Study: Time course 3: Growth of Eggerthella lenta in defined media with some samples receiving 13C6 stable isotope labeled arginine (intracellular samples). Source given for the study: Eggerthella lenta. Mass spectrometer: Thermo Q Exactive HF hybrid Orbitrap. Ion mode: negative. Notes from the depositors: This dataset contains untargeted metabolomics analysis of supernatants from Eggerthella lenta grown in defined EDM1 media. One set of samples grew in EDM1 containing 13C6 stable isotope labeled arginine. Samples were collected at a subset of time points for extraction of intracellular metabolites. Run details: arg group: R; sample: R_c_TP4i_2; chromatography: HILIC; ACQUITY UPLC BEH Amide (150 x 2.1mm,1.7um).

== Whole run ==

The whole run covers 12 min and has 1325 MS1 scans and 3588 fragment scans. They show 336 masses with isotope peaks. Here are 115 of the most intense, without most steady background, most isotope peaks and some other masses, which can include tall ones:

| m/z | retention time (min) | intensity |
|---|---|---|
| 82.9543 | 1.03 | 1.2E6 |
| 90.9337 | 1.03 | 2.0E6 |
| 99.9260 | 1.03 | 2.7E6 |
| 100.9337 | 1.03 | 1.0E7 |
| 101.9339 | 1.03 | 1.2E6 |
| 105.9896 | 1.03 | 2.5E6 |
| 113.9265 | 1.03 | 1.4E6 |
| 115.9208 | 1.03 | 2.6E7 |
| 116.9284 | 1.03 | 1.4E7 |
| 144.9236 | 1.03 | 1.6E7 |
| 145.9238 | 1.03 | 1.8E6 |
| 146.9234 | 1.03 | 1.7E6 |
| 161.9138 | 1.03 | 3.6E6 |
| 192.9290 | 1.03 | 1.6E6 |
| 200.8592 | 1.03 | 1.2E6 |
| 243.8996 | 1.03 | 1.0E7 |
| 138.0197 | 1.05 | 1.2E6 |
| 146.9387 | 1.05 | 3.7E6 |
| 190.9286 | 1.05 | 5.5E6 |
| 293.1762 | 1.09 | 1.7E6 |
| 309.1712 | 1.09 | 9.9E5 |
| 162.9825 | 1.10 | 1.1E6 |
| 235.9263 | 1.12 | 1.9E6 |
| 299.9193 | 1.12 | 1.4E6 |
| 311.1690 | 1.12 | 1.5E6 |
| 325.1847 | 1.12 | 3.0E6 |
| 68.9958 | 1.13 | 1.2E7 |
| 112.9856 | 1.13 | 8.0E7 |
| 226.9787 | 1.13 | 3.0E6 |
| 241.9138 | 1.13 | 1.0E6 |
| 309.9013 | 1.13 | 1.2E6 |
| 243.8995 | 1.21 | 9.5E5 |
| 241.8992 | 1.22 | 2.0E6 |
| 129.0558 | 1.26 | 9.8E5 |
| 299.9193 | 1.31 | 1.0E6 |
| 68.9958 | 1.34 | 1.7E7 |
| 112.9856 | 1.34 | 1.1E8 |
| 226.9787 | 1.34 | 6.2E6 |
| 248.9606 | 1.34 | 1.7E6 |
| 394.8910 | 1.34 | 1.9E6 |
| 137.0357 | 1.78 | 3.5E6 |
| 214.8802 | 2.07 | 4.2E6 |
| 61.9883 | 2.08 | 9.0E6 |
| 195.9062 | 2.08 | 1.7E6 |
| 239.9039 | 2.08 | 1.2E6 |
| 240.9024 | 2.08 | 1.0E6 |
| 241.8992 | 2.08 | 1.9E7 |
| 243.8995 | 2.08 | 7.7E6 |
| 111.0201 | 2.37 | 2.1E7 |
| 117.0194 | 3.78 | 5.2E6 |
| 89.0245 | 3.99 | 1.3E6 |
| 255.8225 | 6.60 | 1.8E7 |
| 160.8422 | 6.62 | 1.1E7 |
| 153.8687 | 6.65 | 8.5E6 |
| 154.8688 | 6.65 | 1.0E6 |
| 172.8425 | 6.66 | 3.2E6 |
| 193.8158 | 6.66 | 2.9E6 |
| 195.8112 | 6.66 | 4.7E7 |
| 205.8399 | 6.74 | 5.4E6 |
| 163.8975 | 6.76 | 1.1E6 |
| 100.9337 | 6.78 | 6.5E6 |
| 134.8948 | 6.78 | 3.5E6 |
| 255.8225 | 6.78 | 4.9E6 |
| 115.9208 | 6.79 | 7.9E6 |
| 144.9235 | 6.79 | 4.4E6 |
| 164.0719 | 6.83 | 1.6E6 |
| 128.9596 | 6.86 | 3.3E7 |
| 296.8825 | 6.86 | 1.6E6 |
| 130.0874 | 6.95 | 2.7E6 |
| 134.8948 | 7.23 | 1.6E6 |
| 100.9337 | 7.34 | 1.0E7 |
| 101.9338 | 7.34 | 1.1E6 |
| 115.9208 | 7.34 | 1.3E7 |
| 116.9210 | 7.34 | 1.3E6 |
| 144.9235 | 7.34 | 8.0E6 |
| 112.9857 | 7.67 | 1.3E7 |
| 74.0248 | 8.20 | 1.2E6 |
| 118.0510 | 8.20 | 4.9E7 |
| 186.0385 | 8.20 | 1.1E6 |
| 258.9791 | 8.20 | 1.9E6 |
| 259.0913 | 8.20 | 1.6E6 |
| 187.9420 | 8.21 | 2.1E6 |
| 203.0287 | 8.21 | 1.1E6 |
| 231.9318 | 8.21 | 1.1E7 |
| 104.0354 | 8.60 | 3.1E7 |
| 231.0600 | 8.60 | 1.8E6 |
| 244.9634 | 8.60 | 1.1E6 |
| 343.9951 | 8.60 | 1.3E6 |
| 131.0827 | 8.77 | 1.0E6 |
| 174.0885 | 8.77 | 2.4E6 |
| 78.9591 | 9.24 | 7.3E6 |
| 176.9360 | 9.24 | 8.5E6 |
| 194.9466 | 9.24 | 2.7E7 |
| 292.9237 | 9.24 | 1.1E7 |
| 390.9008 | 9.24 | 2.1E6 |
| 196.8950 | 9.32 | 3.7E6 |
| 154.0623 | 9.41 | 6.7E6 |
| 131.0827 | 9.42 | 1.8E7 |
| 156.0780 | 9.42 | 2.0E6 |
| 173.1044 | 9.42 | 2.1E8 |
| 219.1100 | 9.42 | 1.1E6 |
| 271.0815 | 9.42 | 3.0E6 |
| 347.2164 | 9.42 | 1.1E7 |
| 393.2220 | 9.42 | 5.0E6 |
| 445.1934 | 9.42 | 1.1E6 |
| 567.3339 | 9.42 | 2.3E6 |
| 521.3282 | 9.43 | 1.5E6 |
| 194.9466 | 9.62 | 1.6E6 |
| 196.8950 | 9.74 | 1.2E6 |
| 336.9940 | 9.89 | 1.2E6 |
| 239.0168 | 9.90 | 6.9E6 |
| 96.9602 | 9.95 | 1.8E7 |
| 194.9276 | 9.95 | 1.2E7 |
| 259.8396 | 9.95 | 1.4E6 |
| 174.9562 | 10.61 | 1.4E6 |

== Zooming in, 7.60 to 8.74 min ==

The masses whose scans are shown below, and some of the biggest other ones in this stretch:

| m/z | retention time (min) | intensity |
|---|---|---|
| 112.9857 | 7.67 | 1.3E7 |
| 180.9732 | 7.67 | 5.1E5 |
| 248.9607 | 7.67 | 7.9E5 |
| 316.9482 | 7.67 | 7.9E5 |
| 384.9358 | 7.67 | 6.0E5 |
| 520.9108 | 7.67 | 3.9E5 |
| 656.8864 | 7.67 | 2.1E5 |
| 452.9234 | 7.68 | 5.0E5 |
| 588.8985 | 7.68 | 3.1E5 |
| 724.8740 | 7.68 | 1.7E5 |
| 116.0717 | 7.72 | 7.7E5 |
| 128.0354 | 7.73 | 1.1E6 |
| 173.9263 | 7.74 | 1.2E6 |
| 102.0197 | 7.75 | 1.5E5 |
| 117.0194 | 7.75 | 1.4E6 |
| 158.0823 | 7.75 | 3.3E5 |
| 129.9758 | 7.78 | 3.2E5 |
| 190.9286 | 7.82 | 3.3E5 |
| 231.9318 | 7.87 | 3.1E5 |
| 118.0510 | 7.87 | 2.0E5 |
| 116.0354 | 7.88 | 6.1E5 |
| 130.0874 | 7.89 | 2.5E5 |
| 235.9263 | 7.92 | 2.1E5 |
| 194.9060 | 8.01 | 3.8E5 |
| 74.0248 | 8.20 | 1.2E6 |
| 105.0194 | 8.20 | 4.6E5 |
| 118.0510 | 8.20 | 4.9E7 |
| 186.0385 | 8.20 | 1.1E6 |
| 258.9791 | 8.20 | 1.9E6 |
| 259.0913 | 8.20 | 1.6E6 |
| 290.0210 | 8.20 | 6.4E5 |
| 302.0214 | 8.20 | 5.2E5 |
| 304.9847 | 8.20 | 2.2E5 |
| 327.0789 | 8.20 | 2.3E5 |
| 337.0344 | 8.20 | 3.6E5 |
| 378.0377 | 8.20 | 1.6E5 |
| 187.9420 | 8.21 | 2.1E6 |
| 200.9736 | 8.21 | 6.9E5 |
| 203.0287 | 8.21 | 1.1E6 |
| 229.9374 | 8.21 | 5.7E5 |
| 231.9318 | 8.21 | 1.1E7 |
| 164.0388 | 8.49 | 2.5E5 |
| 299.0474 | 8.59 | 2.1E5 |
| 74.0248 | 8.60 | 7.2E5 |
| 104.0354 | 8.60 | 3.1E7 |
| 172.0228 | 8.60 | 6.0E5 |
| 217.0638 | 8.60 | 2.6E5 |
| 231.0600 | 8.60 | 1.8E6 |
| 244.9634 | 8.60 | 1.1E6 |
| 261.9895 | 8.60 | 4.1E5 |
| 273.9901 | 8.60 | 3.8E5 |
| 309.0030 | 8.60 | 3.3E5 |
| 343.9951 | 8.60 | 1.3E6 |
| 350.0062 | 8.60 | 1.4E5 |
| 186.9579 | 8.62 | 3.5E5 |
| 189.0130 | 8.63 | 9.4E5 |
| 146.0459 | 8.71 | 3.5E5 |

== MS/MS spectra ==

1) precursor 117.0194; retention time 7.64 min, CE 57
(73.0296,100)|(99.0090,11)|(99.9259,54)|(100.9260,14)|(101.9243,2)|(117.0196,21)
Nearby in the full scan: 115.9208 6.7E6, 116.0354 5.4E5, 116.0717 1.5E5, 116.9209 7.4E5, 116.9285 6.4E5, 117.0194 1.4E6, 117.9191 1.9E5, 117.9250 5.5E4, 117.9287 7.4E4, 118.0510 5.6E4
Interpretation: Likely Succinic acid, O=C(O)CCC(=O)O (C4H6O4, [M-H]-). The spectrum may be mixed.
Ranked candidates for C4H6O4 [M-H]-:
  Succinic acid, O=C(O)CCC(=O)O 0.75
  not listed 0.25
Fragment ions:
  73.0296 C3H5O2- loss of CO2
  99.0090 C4H3O3- loss of H2O
  117.0196 precursor

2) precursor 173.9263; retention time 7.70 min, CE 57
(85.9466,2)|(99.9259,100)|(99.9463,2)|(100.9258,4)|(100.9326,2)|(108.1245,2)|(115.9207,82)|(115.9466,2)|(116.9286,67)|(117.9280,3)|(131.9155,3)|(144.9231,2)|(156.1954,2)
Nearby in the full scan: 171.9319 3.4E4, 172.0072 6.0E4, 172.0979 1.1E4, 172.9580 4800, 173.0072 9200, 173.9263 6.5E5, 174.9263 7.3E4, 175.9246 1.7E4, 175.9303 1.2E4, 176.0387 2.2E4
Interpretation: Reads as metal adduct ion.

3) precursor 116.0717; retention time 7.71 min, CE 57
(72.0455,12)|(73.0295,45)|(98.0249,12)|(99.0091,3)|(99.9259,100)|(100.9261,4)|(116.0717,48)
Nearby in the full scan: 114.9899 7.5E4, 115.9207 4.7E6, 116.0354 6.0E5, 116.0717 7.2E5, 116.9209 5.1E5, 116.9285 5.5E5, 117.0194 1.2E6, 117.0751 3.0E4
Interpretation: Likely formula C5H11NO2 ([M-H]-, ion C5H10NO2-). The spectrum may be mixed.

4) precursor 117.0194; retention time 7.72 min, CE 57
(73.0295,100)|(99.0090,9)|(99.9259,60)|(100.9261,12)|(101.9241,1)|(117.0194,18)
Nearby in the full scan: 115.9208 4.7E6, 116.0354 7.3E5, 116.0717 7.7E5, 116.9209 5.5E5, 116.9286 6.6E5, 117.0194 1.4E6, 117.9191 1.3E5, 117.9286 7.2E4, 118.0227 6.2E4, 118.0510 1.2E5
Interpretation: Likely Succinic acid, O=C(O)CCC(=O)O (C4H6O4, [M-H]-).
Ranked candidates for C4H6O4 [M-H]-:
  Succinic acid, O=C(O)CCC(=O)O 0.75
  not listed 0.25
Fragment ions:
  73.0295 C3H5O2- loss of CO2
  99.0090 C4H3O3- loss of H2O
  117.0194 precursor

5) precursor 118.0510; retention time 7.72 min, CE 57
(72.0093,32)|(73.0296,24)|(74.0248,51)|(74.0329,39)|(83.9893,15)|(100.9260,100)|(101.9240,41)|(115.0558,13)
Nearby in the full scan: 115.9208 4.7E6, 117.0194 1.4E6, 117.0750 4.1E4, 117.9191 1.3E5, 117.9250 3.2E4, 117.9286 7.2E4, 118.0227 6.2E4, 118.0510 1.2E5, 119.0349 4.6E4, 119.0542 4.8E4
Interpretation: Mass differences fit C2H6O to 72.0093. No confident formula. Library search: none. The spectrum may be mixed.

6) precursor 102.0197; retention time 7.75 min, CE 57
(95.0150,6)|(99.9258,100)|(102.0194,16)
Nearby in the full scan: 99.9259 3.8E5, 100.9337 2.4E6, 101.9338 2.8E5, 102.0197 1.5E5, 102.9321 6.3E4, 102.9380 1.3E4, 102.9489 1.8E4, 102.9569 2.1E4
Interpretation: The ion is C3H4NO3-. This scan alone may not settle the call. The spectrum may be mixed.

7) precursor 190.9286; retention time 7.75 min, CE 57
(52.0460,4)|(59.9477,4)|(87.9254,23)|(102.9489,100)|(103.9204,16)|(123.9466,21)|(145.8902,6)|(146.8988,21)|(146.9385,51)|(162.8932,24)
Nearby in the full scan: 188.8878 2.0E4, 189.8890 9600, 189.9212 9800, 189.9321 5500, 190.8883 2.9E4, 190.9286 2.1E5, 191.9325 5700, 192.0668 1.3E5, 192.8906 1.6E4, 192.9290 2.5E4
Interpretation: Reads as inorganic or metal-containing ion.

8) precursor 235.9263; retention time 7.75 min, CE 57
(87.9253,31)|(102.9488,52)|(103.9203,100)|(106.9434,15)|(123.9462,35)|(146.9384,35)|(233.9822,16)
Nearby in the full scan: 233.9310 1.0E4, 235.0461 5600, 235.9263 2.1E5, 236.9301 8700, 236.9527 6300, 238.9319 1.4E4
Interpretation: Reads as inorganic or metal-containing ion.

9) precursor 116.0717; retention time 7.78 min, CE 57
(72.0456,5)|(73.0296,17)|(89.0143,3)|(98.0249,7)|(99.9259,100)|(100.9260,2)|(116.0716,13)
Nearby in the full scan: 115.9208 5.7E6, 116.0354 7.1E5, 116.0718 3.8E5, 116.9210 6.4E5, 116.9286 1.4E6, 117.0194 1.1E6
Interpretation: Likely formula C5H11NO2 ([M-H]-, ion C5H10NO2-). The spectrum may be mixed.

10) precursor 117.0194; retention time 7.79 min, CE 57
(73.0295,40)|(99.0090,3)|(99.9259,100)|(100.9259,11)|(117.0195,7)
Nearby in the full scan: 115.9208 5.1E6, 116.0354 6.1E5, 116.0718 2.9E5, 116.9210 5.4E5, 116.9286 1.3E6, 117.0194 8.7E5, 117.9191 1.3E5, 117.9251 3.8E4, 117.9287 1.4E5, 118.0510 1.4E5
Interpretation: Likely Succinic acid, O=C(O)CCC(=O)O (C4H6O4, [M-H]-). The spectrum may be mixed.

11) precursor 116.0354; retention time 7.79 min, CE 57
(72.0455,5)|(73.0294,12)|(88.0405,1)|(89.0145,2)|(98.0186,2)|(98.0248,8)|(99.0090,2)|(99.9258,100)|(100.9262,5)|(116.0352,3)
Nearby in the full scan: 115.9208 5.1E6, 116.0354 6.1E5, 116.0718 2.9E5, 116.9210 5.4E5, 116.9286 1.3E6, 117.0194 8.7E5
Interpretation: The ion is C4H6NO3-. Some main peaks are unassigned, so the spectrum may be mixed. The spectrum may be mixed.

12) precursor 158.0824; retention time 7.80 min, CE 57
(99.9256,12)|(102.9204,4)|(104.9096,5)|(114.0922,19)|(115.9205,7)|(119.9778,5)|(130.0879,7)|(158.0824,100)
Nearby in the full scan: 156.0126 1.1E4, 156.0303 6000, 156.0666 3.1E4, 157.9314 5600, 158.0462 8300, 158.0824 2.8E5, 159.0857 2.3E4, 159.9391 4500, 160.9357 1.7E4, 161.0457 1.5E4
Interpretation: The ion is C7H12NO3-. This scan alone may not settle the call.

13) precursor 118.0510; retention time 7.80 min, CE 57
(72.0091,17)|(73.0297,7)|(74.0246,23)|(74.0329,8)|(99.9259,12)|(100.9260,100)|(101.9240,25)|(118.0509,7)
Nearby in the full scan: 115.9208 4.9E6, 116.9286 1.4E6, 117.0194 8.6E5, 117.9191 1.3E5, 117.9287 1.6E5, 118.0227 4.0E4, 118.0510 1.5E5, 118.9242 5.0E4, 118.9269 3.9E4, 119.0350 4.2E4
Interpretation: No confident formula. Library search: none. The spectrum may be mixed.

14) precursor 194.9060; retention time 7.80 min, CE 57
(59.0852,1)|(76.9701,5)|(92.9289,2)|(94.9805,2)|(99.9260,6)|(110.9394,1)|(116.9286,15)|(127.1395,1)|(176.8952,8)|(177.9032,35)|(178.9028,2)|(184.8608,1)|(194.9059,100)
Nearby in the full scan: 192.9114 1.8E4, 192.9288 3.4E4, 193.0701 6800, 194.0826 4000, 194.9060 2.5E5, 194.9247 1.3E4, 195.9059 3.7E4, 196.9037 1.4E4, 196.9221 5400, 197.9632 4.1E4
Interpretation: Reads as inorganic or metal-containing ion.

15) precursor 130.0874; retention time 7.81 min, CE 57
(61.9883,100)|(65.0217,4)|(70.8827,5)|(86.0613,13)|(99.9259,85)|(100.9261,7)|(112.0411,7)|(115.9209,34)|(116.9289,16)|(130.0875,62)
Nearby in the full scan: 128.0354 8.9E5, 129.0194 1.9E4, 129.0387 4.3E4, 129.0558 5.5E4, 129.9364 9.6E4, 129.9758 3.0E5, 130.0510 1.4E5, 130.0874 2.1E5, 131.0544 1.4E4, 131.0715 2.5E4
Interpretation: Best ion formula, uncertain: C6H12NO2-. Some main peaks are unassigned, so the spectrum may be mixed. The spectrum may be mixed.

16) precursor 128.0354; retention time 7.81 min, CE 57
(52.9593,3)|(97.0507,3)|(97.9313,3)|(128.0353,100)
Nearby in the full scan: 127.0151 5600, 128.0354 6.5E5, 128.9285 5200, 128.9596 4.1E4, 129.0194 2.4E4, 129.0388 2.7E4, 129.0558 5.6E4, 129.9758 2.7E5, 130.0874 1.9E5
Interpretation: Best ion formula, uncertain: C5H6NO3-.

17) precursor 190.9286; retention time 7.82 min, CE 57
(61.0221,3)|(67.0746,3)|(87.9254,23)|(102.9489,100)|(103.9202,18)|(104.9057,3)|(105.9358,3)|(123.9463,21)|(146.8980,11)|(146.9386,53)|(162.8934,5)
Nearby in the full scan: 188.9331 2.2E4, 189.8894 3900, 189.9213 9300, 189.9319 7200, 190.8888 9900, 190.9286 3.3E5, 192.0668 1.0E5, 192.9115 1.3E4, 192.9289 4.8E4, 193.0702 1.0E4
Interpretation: Reads as inorganic or metal-containing ion.

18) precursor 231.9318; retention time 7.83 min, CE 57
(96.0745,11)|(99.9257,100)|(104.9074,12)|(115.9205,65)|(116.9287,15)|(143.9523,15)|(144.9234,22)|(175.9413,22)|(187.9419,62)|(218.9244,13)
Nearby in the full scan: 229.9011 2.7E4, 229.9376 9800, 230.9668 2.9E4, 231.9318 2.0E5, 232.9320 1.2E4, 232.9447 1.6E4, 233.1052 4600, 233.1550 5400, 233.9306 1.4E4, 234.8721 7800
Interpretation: Reads as inorganic or metal-containing ion.

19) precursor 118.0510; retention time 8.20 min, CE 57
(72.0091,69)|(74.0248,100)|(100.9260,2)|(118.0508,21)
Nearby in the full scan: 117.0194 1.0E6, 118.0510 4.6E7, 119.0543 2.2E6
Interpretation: threonine, CC(O)C(N)C(=O)O; C4H9NO3, [M-H]-. No standard was run.
Ranked candidates for C4H9NO3 [M-H]-:
  threonine, CC(O)C(N)C(=O)O 0.93
  not listed 0.07
Fragment ions:
  72.0091 C2H2NO2- loss of C2H6O
  74.0248 C2H4NO2- glycinate
  118.0508 precursor

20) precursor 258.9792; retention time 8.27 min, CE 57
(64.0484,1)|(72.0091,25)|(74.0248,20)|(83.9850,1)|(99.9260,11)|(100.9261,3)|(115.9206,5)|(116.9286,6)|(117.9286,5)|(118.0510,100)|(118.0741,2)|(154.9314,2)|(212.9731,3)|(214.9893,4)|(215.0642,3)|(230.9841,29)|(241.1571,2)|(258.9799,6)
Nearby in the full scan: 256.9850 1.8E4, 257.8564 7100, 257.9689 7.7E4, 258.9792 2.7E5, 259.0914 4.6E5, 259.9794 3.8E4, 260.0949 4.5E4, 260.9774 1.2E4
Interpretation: No confident formula. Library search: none. The spectrum may be mixed.

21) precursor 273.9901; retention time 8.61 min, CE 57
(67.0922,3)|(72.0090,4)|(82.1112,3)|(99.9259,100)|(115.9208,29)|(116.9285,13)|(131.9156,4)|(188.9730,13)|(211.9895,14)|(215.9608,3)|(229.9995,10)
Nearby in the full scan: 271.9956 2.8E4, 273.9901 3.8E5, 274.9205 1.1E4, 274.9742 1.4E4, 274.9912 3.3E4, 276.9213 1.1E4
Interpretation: Reads as inorganic or metal-containing ion.

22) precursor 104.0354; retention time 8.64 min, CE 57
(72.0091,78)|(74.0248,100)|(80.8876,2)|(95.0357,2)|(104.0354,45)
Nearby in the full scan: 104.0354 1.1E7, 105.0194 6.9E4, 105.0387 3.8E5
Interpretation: Likely formula C3H7NO3 ([M-H]-, ion C3H6NO3-).
Ranked candidates for C3H7NO3 [M-H]-:
  SERINE, NC(CO)C(=O)O 0.48
  2,3-dihydroxypropanamide, NC(=O)C(O)CO 0.09
  not listed 0.43
Fragment ions:
  72.0091 C2H2NO2- loss of CH4O
  74.0248 C2H4NO2- loss of CH2O
  104.0354 precursor

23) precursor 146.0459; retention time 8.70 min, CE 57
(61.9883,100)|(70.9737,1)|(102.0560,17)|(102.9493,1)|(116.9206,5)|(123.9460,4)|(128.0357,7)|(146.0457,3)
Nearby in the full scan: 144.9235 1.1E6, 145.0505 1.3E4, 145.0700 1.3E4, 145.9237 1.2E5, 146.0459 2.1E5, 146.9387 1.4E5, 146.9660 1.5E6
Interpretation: The ion is C5H8NO4-.
Fragment ions:
  102.0560 C4H8NO2- loss of CO2
  128.0357 C5H6NO3- loss of H2O
  146.0457 precursor

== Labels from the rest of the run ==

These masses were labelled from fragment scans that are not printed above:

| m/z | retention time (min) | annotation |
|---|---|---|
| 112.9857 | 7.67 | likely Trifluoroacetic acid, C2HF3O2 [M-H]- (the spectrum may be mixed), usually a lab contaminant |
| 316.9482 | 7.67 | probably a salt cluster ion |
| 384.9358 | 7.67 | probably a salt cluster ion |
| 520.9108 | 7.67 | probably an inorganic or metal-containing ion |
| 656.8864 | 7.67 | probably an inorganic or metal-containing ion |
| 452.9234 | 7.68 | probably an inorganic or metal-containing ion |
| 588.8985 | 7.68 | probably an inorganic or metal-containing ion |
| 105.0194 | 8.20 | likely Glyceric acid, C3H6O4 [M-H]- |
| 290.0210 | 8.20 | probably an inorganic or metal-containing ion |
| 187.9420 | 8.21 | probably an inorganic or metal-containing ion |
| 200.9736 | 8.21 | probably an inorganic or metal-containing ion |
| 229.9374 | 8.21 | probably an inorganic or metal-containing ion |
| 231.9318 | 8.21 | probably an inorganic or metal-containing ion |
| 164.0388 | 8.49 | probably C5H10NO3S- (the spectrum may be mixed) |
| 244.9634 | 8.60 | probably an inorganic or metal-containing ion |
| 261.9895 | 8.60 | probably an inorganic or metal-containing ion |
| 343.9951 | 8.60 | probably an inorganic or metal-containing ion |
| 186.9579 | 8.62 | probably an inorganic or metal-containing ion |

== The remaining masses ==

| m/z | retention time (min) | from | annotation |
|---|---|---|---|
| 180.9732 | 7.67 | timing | probably [M-H+HCOONa]- of the molecule that gives 112.9857 (likely Trifluoroacetic acid), usually a lab contaminant |
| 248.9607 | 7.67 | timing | probably [2M+Na-2H]- of the molecule that gives 112.9857 (likely Trifluoroacetic acid), usually a lab contaminant |
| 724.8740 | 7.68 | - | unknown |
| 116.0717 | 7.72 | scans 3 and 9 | probably C5H11NO2 [M-H]- (the spectrum may be mixed) |
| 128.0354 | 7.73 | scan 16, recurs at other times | tentatively C5H6NO3- (perhaps background, or a peak's tail) |
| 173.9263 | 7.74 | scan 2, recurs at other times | probably a metal adduct ion (perhaps background, or a peak's tail) |
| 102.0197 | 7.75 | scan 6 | probably C3H4NO3- (the spectrum may be mixed) |
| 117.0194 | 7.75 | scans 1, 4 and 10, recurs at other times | likely Succinic acid, C4H6O4 [M-H]- (the spectrum may be mixed) (perhaps background, or a peak's tail) |
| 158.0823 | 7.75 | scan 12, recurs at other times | probably C7H12NO3- (perhaps background, or a peak's tail) |
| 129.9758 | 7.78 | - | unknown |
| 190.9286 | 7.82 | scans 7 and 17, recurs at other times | probably an inorganic or metal-containing ion (perhaps background, or a peak's tail) |
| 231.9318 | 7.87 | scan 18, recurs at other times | probably an inorganic or metal-containing ion (perhaps background, or a peak's tail) |
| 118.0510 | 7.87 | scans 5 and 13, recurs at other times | unknown (perhaps background, or a peak's tail) |
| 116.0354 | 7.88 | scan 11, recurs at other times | probably C4H6NO3- (the spectrum may be mixed) (perhaps background, or a peak's tail) |
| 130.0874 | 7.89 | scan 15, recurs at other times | tentatively C6H12NO2- (the spectrum may be mixed) (perhaps background, or a peak's tail) |
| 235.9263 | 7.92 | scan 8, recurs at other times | probably an inorganic or metal-containing ion (perhaps background, or a peak's tail) |
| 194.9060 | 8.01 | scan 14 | probably an inorganic or metal-containing ion |
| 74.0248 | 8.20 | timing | probably an in-source fragment of the molecule that gives 118.0510 (threonine) |
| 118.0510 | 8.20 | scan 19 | threonine, C4H9NO3 [M-H]- |
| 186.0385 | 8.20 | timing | probably [M-H+HCOONa]- of the molecule that gives 118.0510 (threonine) |
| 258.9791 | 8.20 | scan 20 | unknown |
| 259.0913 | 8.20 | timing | probably [2M+Na-2H]- of the molecule that gives 118.0510 (threonine) |
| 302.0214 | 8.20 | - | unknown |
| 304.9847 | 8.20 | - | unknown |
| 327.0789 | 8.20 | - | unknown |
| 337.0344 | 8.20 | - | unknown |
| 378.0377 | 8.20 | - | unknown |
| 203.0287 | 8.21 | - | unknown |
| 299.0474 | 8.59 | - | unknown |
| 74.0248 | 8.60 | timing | probably an in-source fragment of the molecule that gives 104.0354 (C3H7NO3) |
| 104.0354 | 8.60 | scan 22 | probably C3H7NO3 [M-H]- |
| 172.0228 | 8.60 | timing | probably [M-H+HCOONa]- of the molecule that gives 104.0354 (C3H7NO3) |
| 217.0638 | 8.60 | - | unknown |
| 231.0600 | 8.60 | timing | probably [2M+Na-2H]- of the molecule that gives 104.0354 (C3H7NO3) |
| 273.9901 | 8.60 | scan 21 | probably an inorganic or metal-containing ion |
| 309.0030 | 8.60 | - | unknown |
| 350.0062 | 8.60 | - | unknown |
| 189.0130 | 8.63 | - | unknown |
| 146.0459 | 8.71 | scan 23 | C5H8NO4- |

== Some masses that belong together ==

- At 7.67 min, 3 masses probably come from one molecule, likely Trifluoroacetic acid (C2HF3O2), usually a lab contaminant: 112.9857 [M-H]-, 180.9732 [M-H+HCOONa]- and 248.9607 [2M+Na-2H]-.
- At 8.20 min, 4 masses probably come from one molecule, threonine (C4H9NO3): 118.0510 [M-H]-, 186.0385 [M-H+HCOONa]-, 259.0913 [2M+Na-2H]- and 74.0248 fragment.
- At 8.60 min, 4 masses probably come from one molecule, C3H7NO3: 104.0354 [M-H]-, 172.0228 [M-H+HCOONa]-, 231.0600 [2M+Na-2H]- and 74.0248 fragment.